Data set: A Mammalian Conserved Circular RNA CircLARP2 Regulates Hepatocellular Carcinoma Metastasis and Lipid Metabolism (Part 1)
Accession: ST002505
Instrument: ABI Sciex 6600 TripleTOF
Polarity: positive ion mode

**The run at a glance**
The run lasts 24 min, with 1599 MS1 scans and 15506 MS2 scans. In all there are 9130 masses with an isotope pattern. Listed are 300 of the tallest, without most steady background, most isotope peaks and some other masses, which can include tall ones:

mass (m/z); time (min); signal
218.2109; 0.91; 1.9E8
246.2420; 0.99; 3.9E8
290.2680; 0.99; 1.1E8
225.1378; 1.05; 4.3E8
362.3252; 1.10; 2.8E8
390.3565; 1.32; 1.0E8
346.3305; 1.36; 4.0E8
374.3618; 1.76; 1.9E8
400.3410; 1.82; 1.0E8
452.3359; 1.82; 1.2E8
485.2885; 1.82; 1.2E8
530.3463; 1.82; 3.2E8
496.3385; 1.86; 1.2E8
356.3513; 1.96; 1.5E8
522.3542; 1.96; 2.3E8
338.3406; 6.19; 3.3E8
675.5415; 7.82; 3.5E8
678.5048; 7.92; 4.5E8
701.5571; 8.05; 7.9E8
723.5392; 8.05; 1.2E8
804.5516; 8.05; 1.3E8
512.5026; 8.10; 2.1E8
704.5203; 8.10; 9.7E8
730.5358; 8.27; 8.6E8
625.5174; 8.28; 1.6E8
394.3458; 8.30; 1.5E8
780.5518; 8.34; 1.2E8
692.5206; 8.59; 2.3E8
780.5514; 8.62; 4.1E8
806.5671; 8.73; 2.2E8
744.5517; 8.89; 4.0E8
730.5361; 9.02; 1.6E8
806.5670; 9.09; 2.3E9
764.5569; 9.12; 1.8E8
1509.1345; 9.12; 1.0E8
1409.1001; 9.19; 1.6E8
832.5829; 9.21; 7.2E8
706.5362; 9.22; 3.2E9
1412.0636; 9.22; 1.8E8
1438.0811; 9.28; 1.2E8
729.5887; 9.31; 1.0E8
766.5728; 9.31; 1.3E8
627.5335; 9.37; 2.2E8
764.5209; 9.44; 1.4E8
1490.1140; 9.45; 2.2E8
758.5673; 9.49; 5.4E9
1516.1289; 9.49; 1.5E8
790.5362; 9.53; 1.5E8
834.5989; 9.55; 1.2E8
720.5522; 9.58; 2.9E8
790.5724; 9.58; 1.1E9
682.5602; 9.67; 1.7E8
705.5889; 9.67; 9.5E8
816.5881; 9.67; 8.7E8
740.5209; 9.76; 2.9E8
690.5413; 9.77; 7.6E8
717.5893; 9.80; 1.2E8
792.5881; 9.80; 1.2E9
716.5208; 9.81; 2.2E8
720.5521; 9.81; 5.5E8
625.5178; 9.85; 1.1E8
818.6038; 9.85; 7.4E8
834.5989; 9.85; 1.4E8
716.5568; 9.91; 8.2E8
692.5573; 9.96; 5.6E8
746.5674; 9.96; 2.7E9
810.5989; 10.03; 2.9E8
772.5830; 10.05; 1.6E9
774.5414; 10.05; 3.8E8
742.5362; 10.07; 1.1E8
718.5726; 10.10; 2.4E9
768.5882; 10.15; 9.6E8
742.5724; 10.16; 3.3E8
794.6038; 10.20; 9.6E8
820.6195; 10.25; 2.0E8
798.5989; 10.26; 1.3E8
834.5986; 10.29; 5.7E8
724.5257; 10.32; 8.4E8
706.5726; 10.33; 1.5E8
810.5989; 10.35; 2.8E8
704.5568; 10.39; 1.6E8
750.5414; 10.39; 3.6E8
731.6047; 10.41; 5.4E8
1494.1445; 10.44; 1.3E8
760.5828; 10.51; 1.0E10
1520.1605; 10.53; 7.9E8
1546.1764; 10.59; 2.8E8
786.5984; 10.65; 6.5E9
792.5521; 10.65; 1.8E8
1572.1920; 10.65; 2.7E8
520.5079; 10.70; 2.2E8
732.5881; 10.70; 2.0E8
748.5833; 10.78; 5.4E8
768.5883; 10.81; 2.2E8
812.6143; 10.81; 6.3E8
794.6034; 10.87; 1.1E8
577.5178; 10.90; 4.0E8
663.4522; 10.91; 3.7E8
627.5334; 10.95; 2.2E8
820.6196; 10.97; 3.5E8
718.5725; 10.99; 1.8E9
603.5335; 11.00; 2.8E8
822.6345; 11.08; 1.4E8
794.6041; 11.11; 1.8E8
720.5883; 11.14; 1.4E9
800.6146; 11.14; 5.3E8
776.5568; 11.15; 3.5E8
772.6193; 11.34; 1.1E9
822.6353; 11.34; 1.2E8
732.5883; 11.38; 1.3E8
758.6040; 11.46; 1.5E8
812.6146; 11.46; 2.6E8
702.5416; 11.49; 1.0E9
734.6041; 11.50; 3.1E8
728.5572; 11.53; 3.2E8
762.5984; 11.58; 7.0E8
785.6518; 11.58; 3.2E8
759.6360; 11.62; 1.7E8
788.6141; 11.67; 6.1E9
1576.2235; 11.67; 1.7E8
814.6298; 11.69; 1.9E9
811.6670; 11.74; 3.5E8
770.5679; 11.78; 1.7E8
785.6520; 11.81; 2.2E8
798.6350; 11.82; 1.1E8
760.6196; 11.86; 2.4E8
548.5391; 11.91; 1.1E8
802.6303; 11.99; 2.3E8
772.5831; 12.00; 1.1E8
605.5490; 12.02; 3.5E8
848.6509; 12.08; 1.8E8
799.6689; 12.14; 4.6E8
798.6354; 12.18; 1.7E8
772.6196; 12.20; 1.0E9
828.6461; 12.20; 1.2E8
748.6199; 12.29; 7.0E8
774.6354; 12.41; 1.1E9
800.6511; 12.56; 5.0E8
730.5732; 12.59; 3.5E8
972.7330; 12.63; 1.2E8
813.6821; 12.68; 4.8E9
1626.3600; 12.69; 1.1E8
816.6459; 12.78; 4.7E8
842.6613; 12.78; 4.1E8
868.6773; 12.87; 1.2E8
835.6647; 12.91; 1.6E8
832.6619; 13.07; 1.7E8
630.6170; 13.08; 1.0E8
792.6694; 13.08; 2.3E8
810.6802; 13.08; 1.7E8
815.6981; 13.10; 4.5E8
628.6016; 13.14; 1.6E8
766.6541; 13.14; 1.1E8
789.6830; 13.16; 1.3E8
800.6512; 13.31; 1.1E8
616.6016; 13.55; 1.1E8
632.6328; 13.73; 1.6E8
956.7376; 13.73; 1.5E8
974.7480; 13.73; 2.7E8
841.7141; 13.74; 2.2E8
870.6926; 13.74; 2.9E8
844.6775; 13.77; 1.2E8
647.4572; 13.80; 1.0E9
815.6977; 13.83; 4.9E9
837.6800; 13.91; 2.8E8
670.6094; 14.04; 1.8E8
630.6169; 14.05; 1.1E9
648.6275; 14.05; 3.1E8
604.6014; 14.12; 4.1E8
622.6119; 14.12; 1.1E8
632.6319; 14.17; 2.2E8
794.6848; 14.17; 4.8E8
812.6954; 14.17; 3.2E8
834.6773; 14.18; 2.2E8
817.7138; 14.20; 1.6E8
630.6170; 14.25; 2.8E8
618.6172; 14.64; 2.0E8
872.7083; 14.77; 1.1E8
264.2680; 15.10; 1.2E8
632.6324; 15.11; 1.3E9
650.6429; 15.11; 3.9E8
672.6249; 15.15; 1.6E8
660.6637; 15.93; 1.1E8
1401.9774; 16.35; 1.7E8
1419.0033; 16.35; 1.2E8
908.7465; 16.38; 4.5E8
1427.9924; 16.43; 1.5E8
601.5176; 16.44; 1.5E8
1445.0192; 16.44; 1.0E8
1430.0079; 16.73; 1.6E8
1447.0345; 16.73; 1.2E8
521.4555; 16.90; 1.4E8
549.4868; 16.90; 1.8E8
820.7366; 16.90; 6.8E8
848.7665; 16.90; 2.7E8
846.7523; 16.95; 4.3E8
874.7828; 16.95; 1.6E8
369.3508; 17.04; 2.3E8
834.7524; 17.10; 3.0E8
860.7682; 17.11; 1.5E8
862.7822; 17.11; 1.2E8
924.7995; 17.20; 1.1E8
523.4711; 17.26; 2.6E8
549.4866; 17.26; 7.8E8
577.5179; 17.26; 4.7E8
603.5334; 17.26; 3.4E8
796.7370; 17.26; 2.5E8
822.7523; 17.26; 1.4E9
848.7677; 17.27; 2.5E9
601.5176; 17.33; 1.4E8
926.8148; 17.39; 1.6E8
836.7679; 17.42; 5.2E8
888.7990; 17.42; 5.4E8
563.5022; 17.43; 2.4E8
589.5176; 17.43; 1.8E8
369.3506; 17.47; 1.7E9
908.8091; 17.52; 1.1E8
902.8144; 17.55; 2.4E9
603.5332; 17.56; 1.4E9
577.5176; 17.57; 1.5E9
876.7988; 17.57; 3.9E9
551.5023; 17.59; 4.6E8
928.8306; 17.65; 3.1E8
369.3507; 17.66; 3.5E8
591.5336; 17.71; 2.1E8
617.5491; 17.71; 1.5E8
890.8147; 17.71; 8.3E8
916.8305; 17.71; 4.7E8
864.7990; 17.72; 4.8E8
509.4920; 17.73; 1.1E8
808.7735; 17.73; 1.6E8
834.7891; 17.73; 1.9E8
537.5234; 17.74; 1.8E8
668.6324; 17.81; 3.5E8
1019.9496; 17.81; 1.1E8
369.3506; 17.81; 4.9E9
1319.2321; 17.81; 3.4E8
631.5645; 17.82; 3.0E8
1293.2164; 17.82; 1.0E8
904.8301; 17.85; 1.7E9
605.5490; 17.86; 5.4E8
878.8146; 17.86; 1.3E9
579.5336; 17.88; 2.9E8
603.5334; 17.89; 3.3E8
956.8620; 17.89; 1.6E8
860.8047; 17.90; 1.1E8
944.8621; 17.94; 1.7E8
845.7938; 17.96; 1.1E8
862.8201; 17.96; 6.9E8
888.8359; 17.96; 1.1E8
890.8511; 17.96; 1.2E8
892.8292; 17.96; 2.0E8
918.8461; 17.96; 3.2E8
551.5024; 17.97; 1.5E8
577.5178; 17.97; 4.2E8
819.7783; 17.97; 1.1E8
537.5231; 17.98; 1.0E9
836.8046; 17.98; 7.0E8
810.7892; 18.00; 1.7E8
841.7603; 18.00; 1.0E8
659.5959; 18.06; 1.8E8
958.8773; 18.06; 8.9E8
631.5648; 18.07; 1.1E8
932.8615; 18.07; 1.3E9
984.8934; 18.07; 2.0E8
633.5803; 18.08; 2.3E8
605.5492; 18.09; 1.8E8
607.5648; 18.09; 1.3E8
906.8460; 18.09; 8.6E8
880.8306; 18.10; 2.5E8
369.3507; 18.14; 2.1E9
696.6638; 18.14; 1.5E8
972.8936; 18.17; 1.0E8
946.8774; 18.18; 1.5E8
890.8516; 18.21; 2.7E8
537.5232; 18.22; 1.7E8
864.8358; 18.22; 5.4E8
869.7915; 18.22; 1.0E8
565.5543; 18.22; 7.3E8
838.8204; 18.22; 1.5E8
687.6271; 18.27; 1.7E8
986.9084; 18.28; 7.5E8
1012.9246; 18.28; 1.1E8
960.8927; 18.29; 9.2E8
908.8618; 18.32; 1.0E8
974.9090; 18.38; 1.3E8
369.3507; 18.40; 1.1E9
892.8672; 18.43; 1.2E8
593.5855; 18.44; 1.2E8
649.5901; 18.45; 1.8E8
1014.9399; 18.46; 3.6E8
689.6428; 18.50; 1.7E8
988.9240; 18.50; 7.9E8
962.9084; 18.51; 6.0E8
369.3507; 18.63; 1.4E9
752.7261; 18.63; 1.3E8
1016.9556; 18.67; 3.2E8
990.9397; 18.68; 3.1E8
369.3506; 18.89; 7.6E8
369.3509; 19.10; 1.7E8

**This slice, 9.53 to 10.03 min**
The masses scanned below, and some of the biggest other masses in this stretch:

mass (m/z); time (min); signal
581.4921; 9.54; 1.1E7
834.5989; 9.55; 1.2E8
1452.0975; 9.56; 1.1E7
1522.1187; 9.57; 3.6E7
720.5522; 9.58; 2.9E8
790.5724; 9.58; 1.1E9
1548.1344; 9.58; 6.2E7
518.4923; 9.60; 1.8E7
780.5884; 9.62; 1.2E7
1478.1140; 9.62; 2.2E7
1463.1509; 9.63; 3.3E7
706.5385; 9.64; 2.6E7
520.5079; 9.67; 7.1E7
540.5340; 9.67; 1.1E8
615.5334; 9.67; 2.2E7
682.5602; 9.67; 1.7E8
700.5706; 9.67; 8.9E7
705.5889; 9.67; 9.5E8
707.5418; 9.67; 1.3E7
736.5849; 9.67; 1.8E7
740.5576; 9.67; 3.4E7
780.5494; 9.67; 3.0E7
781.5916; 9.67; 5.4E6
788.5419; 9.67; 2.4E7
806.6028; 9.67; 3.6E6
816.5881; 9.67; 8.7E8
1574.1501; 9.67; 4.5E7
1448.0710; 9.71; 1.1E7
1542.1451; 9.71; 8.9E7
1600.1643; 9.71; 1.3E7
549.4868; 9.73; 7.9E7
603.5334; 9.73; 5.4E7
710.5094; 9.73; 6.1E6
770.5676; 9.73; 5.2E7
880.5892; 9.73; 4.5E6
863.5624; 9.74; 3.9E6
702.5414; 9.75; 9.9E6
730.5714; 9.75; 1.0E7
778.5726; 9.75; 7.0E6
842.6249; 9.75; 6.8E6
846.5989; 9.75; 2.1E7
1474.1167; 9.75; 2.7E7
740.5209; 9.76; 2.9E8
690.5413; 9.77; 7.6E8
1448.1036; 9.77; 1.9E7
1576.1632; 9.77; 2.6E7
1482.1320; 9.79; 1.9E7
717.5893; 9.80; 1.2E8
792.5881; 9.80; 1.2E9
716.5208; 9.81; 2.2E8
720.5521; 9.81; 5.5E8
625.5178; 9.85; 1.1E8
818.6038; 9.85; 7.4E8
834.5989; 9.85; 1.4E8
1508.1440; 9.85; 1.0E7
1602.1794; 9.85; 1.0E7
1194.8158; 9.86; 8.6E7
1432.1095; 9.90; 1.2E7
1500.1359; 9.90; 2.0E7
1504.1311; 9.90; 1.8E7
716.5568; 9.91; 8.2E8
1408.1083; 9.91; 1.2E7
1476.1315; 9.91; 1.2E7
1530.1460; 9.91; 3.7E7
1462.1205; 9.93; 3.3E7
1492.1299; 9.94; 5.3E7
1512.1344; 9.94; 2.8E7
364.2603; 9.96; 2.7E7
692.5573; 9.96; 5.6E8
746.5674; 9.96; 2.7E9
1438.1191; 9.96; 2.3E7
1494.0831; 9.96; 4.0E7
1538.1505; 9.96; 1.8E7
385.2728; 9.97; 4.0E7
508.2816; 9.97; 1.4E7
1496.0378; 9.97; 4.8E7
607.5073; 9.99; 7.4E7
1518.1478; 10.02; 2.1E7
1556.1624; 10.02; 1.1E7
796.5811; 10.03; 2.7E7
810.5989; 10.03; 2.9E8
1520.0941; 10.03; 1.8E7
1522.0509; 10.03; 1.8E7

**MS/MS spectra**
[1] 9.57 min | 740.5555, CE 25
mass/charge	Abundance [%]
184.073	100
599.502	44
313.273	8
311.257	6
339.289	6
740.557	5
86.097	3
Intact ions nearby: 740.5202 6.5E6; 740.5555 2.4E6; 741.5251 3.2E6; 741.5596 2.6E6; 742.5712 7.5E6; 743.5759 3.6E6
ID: No confident formula. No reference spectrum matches. The spectrum may be mixed.

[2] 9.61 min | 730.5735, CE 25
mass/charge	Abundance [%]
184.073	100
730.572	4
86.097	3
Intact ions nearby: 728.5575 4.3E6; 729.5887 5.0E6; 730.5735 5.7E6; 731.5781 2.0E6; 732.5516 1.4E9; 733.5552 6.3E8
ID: Tentative composition C41H81NO7P+.
Peak formulas, by exact mass: 184.073 C5H15NO4P+ | 730.572 precursor

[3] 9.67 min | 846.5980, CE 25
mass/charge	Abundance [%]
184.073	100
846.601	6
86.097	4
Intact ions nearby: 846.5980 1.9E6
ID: C49H85NO8P+; most likely C49H84NO8P as [M+H]+. No structure assigned. Likely class: Glycerophospholipids.
Peak formulas, by exact mass: 184.073 C5H15NO4P+ | 846.601 precursor

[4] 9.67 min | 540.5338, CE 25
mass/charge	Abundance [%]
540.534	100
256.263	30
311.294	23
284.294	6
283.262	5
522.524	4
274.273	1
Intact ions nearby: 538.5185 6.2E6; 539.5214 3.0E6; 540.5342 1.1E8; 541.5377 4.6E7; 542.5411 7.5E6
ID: The ion is C34H70NO3+.
Peak formulas, by exact mass: 256.263 C16H34NO+ | 284.294 C18H38NO+ | 311.294 C20H39O2+ | 522.524 C34H68NO2+ loss of H2O | 540.534 precursor

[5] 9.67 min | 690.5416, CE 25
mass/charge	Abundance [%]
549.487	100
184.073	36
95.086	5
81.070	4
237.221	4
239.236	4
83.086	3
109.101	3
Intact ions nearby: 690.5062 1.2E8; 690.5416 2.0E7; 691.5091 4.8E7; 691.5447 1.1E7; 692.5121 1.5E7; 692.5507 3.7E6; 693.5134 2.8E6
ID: The ion is C38H77NO7P+. Likely class: Glycerophospholipids. This scan alone may not settle the call. The spectrum may be mixed.
Peak formulas, by exact mass: 95.086 C7H11+ | 184.073 C5H15NO4P+ | 549.487 C35H65O4+

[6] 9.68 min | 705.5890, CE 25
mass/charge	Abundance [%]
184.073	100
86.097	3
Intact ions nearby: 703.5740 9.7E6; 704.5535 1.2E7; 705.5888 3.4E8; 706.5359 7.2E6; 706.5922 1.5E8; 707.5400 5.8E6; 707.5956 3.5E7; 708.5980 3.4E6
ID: The ion is C39H82N2O6P+. Likely class: Sphingolipids.
Peak formulas, by exact mass: 184.073 C5H15NO4P+

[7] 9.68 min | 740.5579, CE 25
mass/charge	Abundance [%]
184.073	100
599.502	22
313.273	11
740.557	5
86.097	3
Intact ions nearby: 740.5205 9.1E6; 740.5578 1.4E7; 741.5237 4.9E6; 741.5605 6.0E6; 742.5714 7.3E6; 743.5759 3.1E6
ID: ether phosphatidylcholine; PC O-34:4; C42H78NO7P; [M+H]+. Sum composition; the individual chains are not resolved.
Peak formulas, by exact mass: 184.073 C5H15NO4P+ | 313.273 C19H37O3+ | 599.502 C39H67O4+ | 740.557 precursor

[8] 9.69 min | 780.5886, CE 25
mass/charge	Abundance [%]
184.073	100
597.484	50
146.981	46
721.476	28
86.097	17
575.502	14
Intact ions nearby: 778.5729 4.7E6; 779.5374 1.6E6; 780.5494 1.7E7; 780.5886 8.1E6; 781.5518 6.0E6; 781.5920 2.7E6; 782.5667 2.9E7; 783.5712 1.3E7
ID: Tentative composition C45H83NO7P+. The spectrum may be mixed.
Peak formulas, by exact mass: 86.097 C5H12N+ | 184.073 C5H15NO4P+ | 575.502 C37H67O4+ | 597.484 C32H70O7P+

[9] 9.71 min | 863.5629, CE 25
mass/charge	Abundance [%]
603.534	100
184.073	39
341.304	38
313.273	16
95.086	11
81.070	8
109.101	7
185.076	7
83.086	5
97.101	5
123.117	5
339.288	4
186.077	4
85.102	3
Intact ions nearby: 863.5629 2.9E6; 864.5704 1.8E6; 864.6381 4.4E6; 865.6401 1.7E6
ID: Small ions: 109.101 C8H13+, 95.086 C7H11+, 81.070 C6H9+. No confident formula. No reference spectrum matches.

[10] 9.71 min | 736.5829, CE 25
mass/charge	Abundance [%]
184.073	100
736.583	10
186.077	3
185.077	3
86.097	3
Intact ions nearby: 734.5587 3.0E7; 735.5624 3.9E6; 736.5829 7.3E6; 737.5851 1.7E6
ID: A weak lead: PC O-32:0;O, C40H82NO8P, [M+H]+.
Peak formulas, by exact mass: 184.073 C5H15NO4P+ | 736.583 precursor

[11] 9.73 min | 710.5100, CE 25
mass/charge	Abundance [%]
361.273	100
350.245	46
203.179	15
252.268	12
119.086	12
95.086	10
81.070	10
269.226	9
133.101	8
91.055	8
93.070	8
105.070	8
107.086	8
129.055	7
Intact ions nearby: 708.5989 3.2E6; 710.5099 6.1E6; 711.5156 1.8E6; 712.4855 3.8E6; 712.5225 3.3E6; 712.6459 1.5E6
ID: The ion is C40H73NO7P+. Likely class: Glycerophospholipids.
Peak formulas, by exact mass: 81.070 C6H9+ | 91.055 C7H7+ | 93.070 C7H9+ | 95.086 C7H11+ | 105.070 C8H9+ | 107.086 C8H11+ | 119.086 C9H11+ | 129.055 C6H9O3+ | 133.101 C10H13+ | 203.179 C15H23+ | 252.268 C17H34N+ | 269.226 C20H29+ | 350.245 C17H37NO4P+ | 361.273 C23H37O3+

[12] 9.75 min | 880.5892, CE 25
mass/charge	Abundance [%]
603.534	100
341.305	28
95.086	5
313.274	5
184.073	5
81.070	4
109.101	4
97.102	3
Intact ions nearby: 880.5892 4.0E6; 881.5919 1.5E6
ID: Fragments are those of a phosphatidylinositol. Mass fits PI 36:2, C45H83O13P, as [M+NH4]+. Sum composition; the individual chains are not resolved.
Peak formulas, by exact mass: 95.086 C7H11+ | 313.274 C19H37O3+ | 341.305 C21H41O3+ | 603.534 C39H71O4+

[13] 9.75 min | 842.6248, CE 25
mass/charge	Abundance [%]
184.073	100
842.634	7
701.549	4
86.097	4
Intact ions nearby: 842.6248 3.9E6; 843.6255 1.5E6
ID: Tentative composition C47H89NO9P+.
Peak formulas, by exact mass: 184.073 C5H15NO4P+ | 701.549 C40H78O7P+ | 842.634 precursor

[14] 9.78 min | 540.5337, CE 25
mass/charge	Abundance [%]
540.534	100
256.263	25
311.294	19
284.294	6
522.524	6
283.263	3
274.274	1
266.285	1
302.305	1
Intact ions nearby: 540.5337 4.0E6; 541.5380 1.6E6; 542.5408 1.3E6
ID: The ion is C34H70NO3+.
Peak formulas, by exact mass: 256.263 C16H34NO+ | 274.274 C16H36NO2+ | 283.263 C18H35O2+ | 284.294 C18H38NO+ | 311.294 C20H39O2+ | 522.524 C34H68NO2+ loss of H2O | 540.534 precursor

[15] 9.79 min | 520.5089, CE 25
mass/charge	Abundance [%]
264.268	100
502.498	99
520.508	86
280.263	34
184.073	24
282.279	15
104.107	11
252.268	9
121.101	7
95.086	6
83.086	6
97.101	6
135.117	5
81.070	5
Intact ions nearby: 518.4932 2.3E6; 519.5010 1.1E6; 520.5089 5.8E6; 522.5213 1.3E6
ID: The fragments point to ceramide: Cer 18:1;O2/16:0, C34H67NO3, [M+H-H2O]+.
Peak formulas, by exact mass: 81.070 C6H9+ | 83.086 C6H11+ | 95.086 C7H11+ | 97.101 C7H13+ | 121.101 C9H13+ | 135.117 C10H15+ | 252.268 C17H34N+ | 264.268 C18H34N+ | 280.263 C18H34NO+ | 282.279 C18H36NO+ | 502.498 C34H64NO+ loss of H2O | 520.508 precursor

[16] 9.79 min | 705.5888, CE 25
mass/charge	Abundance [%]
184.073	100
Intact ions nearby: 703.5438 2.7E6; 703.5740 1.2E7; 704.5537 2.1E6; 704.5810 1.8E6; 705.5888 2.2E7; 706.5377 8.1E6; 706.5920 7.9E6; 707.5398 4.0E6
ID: The ion is C39H82N2O6P+. Likely class: Sphingolipids.
Peak formulas, by exact mass: 184.073 C5H15NO4P+

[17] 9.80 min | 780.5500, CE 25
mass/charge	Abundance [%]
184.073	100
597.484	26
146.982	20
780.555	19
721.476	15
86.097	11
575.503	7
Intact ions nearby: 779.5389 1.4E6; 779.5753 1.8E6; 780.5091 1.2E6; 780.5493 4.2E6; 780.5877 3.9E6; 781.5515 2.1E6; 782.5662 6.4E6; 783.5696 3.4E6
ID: Elutes with scan 10, and together they fit one molecule, C40H82NO8P, as [M+H]+ there and [M+2Na-H]+ here. From this scan alone: Tentative composition C42H80NNaO8P+. Likely class: Glycerophospholipids. The spectrum may be mixed.
Peak formulas, by exact mass: 86.097 C5H12N+ | 146.982 C2H5NaO4P+ | 721.476 C39H71NaO8P+ loss of C3H9N | 780.555 precursor

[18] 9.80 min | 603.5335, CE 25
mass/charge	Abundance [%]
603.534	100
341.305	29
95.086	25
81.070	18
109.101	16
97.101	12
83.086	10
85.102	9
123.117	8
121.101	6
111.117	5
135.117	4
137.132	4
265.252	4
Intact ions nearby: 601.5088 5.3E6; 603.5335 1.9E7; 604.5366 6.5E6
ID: The ion is C39H71O4+. Likely class: Glycerolipids.
Peak formulas, by exact mass: 81.070 C6H9+ | 83.086 C6H11+ | 85.102 C6H13+ | 95.086 C7H11+ | 97.101 C7H13+ | 109.101 C8H13+ | 111.117 C8H15+ | 121.101 C9H13+ | 123.117 C9H15+ | 135.117 C10H15+ | 137.132 C10H17+ | 265.252 C18H33O+ | 341.305 C21H41O3+ | 603.534 precursor

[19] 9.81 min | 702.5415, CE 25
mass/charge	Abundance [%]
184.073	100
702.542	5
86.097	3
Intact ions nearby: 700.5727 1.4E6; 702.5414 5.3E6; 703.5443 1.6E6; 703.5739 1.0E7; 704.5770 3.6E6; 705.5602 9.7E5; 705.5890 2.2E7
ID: Tentative composition C39H77NO7P+.
Peak formulas, by exact mass: 184.073 C5H15NO4P+ | 702.542 precursor

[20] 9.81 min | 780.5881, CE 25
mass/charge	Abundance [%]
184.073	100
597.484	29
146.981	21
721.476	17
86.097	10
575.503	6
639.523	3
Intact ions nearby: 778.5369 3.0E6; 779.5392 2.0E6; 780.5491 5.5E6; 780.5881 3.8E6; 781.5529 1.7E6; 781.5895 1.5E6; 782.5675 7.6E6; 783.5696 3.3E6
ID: Tentative composition C45H83NO7P+. The spectrum may be mixed.
Peak formulas, by exact mass: 86.097 C5H12N+ | 184.073 C5H15NO4P+ | 575.503 C37H67O4+ | 597.484 C32H70O7P+

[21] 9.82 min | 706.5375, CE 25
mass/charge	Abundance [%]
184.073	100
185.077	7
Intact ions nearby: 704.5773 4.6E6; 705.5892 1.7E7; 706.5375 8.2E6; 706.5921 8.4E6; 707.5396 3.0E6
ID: C38H77NO8P+; most likely C38H76NO8P as [M+H]+. No structure assigned. Likely class: Glycerophospholipids.
Peak formulas, by exact mass: 184.073 C5H15NO4P+

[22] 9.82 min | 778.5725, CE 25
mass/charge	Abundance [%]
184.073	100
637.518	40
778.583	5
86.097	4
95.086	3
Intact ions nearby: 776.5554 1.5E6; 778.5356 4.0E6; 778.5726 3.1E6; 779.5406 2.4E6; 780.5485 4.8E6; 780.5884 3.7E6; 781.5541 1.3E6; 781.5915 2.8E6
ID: The ion is C43H82NNaO7P+. Likely class: Glycerophospholipids. This ion alone may not settle the call.

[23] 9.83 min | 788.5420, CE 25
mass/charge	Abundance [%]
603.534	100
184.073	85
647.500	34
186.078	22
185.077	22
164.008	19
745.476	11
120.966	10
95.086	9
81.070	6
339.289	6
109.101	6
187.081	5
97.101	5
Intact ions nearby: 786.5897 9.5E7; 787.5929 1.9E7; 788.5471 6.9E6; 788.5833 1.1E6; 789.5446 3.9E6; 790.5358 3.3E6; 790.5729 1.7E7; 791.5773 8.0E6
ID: PS 36:2, C42H78NO10P, [M+H]+; phosphatidylserine by its class-specific fragments. Only the total of carbons and double bonds is known.
Peak formulas, by exact mass: 81.070 C6H9+ | 95.086 C7H11+ | 97.101 C7H13+ | 109.101 C8H13+ | 339.289 C21H39O3+ | 603.534 C39H71O4+ | 647.500 C36H72O7P+

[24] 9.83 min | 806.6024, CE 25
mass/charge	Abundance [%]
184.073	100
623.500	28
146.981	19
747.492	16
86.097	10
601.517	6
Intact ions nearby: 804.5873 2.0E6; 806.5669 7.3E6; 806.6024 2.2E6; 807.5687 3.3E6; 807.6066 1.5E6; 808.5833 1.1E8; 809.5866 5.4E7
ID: C47H85NO7P+; most likely C47H84NO7P as [M+H]+. No structure assigned. Likely class: Glycerophospholipids.
Peak formulas, by exact mass: 86.097 C5H12N+ | 184.073 C5H15NO4P+ | 623.500 C34H72O7P+

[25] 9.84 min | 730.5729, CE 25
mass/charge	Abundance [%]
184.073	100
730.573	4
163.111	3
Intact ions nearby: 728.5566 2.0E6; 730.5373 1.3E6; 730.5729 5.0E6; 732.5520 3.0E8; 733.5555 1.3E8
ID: The ion is C41H81NO7P+. Likely class: Glycerophospholipids.
Peak formulas, by exact mass: 184.073 C5H15NO4P+ | 730.573 precursor

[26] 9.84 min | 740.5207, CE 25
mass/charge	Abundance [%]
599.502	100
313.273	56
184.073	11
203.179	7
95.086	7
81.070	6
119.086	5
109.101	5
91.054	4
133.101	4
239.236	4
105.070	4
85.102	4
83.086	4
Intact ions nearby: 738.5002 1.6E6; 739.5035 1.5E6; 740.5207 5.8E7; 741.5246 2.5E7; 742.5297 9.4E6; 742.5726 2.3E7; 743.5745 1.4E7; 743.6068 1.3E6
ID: The ion is C41H75NO8P+. Likely class: Glycerophospholipids.
Peak formulas, by exact mass: 81.070 C6H9+ | 85.102 C6H13+ | 91.054 C7H7+ | 95.086 C7H11+ | 105.070 C8H9+ | 109.101 C8H13+ | 119.086 C9H11+ | 133.101 C10H13+ | 184.073 C5H15NO4P+ | 203.179 C15H23+ | 239.236 C16H31O+ | 313.273 C19H37O3+ | 599.502 C39H67O4+

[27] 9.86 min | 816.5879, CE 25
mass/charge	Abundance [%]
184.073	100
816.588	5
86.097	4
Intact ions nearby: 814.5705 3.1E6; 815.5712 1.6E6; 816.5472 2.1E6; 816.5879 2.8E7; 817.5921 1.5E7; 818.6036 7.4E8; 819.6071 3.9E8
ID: C48H83NO7P+; most likely C48H82NO7P as [M+H]+. No structure assigned. Likely class: Glycerophospholipids.
Peak formulas, by exact mass: 184.073 C5H15NO4P+ | 816.588 precursor

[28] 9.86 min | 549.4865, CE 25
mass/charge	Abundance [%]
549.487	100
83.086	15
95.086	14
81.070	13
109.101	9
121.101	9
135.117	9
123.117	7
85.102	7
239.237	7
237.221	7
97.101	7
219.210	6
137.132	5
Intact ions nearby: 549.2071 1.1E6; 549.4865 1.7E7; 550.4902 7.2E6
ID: C35H65O4+; most likely C35H66O5 as [M+H-H2O]+. No structure assigned. Likely class: Glycerolipids.
Peak formulas, by exact mass: 81.070 C6H9+ | 83.086 C6H11+ | 85.102 C6H13+ | 95.086 C7H11+ | 97.101 C7H13+ | 109.101 C8H13+ | 121.101 C9H13+ | 123.117 C9H15+ | 135.117 C10H15+ | 137.132 C10H17+ | 219.210 C16H27+ | 237.221 C16H29O+ | 239.237 C16H31O+ | 549.487 precursor

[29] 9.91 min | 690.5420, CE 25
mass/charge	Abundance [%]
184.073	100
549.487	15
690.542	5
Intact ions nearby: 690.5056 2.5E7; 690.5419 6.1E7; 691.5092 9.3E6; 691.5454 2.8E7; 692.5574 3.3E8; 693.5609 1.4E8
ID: ether phosphatidylcholine; PC O-30:1; C38H76NO7P; [M+H]+. Only the total of carbons and double bonds is known.
Peak formulas, by exact mass: 184.073 C5H15NO4P+ | 549.487 C35H65O4+ | 690.542 precursor

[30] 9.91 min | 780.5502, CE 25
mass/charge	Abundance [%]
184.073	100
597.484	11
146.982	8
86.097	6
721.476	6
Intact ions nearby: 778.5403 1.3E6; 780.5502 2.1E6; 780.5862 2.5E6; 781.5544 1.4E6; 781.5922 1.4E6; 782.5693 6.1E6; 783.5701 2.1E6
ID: Elutes with scan 10, and the two masses fit one molecule, C40H82NO8P, as [M+H]+ there and [M+2Na-H]+ here. Going by this scan only: Tentative composition C42H80NNaO8P+. Likely class: Glycerophospholipids. The spectrum may be mixed.
Peak formulas, by exact mass: 86.097 C5H12N+ | 146.982 C2H5NaO4P+

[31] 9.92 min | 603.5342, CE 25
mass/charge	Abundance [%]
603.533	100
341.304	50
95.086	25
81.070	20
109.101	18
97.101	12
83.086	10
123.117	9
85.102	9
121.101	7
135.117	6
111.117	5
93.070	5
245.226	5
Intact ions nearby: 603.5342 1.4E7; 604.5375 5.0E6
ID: Tentative composition C39H71O4+.
Peak formulas, by exact mass: 81.070 C6H9+ | 83.086 C6H11+ | 85.102 C6H13+ | 93.070 C7H9+ | 95.086 C7H11+ | 97.101 C7H13+ | 109.101 C8H13+ | 111.117 C8H15+ | 121.101 C9H13+ | 123.117 C9H15+ | 135.117 C10H15+ | 245.226 C18H29+ | 341.304 C21H41O3+ | 603.533 precursor

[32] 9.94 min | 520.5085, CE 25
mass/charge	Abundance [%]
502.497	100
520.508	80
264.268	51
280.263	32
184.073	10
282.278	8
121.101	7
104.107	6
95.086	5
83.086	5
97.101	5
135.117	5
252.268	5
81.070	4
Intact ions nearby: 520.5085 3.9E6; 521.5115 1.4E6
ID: ceramide; Cer 18:1;O2/16:0; C34H67NO3; [M+H-H2O]+.
Peak formulas, by exact mass: 81.070 C6H9+ | 83.086 C6H11+ | 95.086 C7H11+ | 97.101 C7H13+ | 121.101 C9H13+ | 135.117 C10H15+ | 252.268 C17H34N+ | 264.268 C18H34N+ | 280.263 C18H34NO+ | 282.278 C18H36NO+ | 502.497 C34H64NO+ loss of H2O | 520.508 precursor

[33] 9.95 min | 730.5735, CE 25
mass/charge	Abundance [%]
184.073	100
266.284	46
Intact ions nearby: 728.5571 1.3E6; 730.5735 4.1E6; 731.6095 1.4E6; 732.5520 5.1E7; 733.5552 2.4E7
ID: The ion is C41H81NO7P+. Likely class: Glycerophospholipids.
Peak formulas, by exact mass: 184.073 C5H15NO4P+ | 266.284 C18H36N+

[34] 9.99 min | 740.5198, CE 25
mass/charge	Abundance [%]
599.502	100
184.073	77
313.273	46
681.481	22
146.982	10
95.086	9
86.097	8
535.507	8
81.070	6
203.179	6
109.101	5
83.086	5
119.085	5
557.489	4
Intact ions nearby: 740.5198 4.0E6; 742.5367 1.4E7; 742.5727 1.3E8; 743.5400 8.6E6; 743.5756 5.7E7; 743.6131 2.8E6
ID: The ion is C41H75NO8P+. Likely class: Glycerophospholipids.
Peak formulas, by exact mass: 81.070 C6H9+ | 83.086 C6H11+ | 86.097 C5H12N+ | 95.086 C7H11+ | 109.101 C8H13+ | 119.085 C9H11+ | 184.073 C5H15NO4P+ | 203.179 C15H23+ | 313.273 C19H37O3+ | 535.507 C35H67O3+ | 599.502 C39H67O4+

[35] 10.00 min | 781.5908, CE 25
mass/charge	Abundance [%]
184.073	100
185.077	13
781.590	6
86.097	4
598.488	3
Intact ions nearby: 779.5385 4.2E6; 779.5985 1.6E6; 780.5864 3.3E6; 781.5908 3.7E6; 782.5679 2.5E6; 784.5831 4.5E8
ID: Tentative composition C45H83NO7P+.

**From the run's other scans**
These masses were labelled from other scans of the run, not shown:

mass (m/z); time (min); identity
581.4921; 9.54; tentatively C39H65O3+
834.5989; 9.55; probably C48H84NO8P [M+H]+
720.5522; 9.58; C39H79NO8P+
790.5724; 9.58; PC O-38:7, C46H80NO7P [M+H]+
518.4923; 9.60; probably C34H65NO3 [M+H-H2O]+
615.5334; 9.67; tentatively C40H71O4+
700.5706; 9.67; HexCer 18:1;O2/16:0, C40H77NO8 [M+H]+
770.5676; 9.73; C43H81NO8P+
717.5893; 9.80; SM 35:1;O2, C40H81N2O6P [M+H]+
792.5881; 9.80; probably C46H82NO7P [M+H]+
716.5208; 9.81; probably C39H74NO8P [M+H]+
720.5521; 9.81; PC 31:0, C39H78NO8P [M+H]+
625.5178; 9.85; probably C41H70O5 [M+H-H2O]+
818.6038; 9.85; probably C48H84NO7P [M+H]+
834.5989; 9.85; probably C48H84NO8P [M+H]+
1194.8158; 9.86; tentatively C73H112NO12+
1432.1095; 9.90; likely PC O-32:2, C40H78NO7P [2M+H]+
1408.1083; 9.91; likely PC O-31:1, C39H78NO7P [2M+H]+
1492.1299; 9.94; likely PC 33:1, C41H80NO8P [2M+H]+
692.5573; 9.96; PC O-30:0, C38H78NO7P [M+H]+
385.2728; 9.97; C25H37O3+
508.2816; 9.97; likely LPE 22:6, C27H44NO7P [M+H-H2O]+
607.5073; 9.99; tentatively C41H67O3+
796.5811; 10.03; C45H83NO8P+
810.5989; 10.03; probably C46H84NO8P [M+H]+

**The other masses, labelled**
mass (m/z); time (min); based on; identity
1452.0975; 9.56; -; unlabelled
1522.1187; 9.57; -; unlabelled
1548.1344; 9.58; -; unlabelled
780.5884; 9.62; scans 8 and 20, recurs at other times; tentatively C45H83NO7P+ (the spectrum may be mixed) (perhaps background, or a peak's tail)
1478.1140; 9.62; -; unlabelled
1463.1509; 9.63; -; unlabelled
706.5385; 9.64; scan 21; probably C38H76NO8P [M+H]+
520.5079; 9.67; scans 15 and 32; Cer 18:1;O2/16:0, C34H67NO3 [M+H-H2O]+
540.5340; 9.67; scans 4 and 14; C34H70NO3+
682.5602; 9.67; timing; probably [M+H-H2O]+ of the molecule that gives 700.5706 (HexCer 18:1;O2/16:0)
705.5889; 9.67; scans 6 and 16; C39H82N2O6P+
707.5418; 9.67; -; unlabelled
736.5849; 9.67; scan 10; tentatively PC O-32:0;O, C40H82NO8P [M+H]+
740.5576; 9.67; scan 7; PC O-34:4, C42H78NO7P [M+H]+
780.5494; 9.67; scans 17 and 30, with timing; tentatively C42H80NNaO8P+ (the spectrum may be mixed), though it may just be [M+2Na-H]+ of the molecule that gives 736.5849 (tentatively PC O-32:0;O)
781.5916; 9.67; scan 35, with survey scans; probably an isotope peak of 780.5884
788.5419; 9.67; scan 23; PS 36:2, C42H78NO10P [M+H]+
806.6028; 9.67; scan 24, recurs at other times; probably C47H84NO7P [M+H]+ (perhaps background, or a peak's tail)
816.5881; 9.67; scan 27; probably C48H82NO7P [M+H]+
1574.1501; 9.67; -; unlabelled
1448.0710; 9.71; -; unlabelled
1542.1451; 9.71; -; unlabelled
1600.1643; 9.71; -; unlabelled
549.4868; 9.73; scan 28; probably C35H66O5 [M+H-H2O]+
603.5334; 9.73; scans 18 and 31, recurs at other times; C39H71O4+ (perhaps background, or a peak's tail)
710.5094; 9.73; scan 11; C40H73NO7P+
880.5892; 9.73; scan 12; PI 36:2, C45H83O13P [M+NH4]+
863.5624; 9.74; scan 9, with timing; probably [M+H]+ of the molecule that gives 880.5892 (PI 36:2)
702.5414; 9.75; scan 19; tentatively C39H77NO7P+
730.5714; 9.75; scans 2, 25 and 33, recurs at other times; tentatively C41H81NO7P+ (perhaps background, or a peak's tail)
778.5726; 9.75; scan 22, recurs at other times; probably C43H82NNaO7P+ (perhaps background, or a peak's tail)
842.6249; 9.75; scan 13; tentatively C47H89NO9P+
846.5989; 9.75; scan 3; probably C49H84NO8P [M+H]+
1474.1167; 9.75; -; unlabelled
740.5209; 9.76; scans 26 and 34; C41H75NO8P+
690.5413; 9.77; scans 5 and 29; PC O-30:1, C38H76NO7P [M+H]+
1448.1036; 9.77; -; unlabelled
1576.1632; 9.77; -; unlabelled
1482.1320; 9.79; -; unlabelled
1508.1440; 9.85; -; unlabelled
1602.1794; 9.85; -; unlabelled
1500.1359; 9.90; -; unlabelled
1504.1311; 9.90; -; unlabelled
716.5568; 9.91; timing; probably [M+H]+ of the molecule that gives 1432.1095 (likely PC O-32:2)
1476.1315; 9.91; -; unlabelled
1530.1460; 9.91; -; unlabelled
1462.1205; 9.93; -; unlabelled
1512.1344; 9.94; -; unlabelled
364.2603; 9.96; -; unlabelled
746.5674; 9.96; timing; probably [M+H]+ of the molecule that gives 1492.1299 (likely PC 33:1)
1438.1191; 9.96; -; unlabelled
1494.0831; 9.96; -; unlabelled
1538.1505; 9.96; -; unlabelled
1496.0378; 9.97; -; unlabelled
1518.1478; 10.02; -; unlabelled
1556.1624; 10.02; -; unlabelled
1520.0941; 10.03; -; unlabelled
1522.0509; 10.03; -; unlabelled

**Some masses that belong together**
- At 9.67 min, 2 masses probably come from one molecule, HexCer 18:1;O2/16:0 (C40H77NO8): 700.5706 [M+H]+ and 682.5602 [M+H-H2O]+.
- At 9.73 min, 2 masses probably come from one molecule, PI 36:2 (C45H83O13P): 880.5892 [M+NH4]+ and 863.5624 [M+H]+.
- At 9.90 min, 2 masses probably come from one molecule, likely PC O-32:2 (C40H78NO7P): 1432.1095 [2M+H]+ and 716.5568 [M+H]+.
- At 9.94 min, 2 masses probably come from one molecule, likely PC 33:1 (C41H80NO8P): 1492.1299 [2M+H]+ and 746.5674 [M+H]+.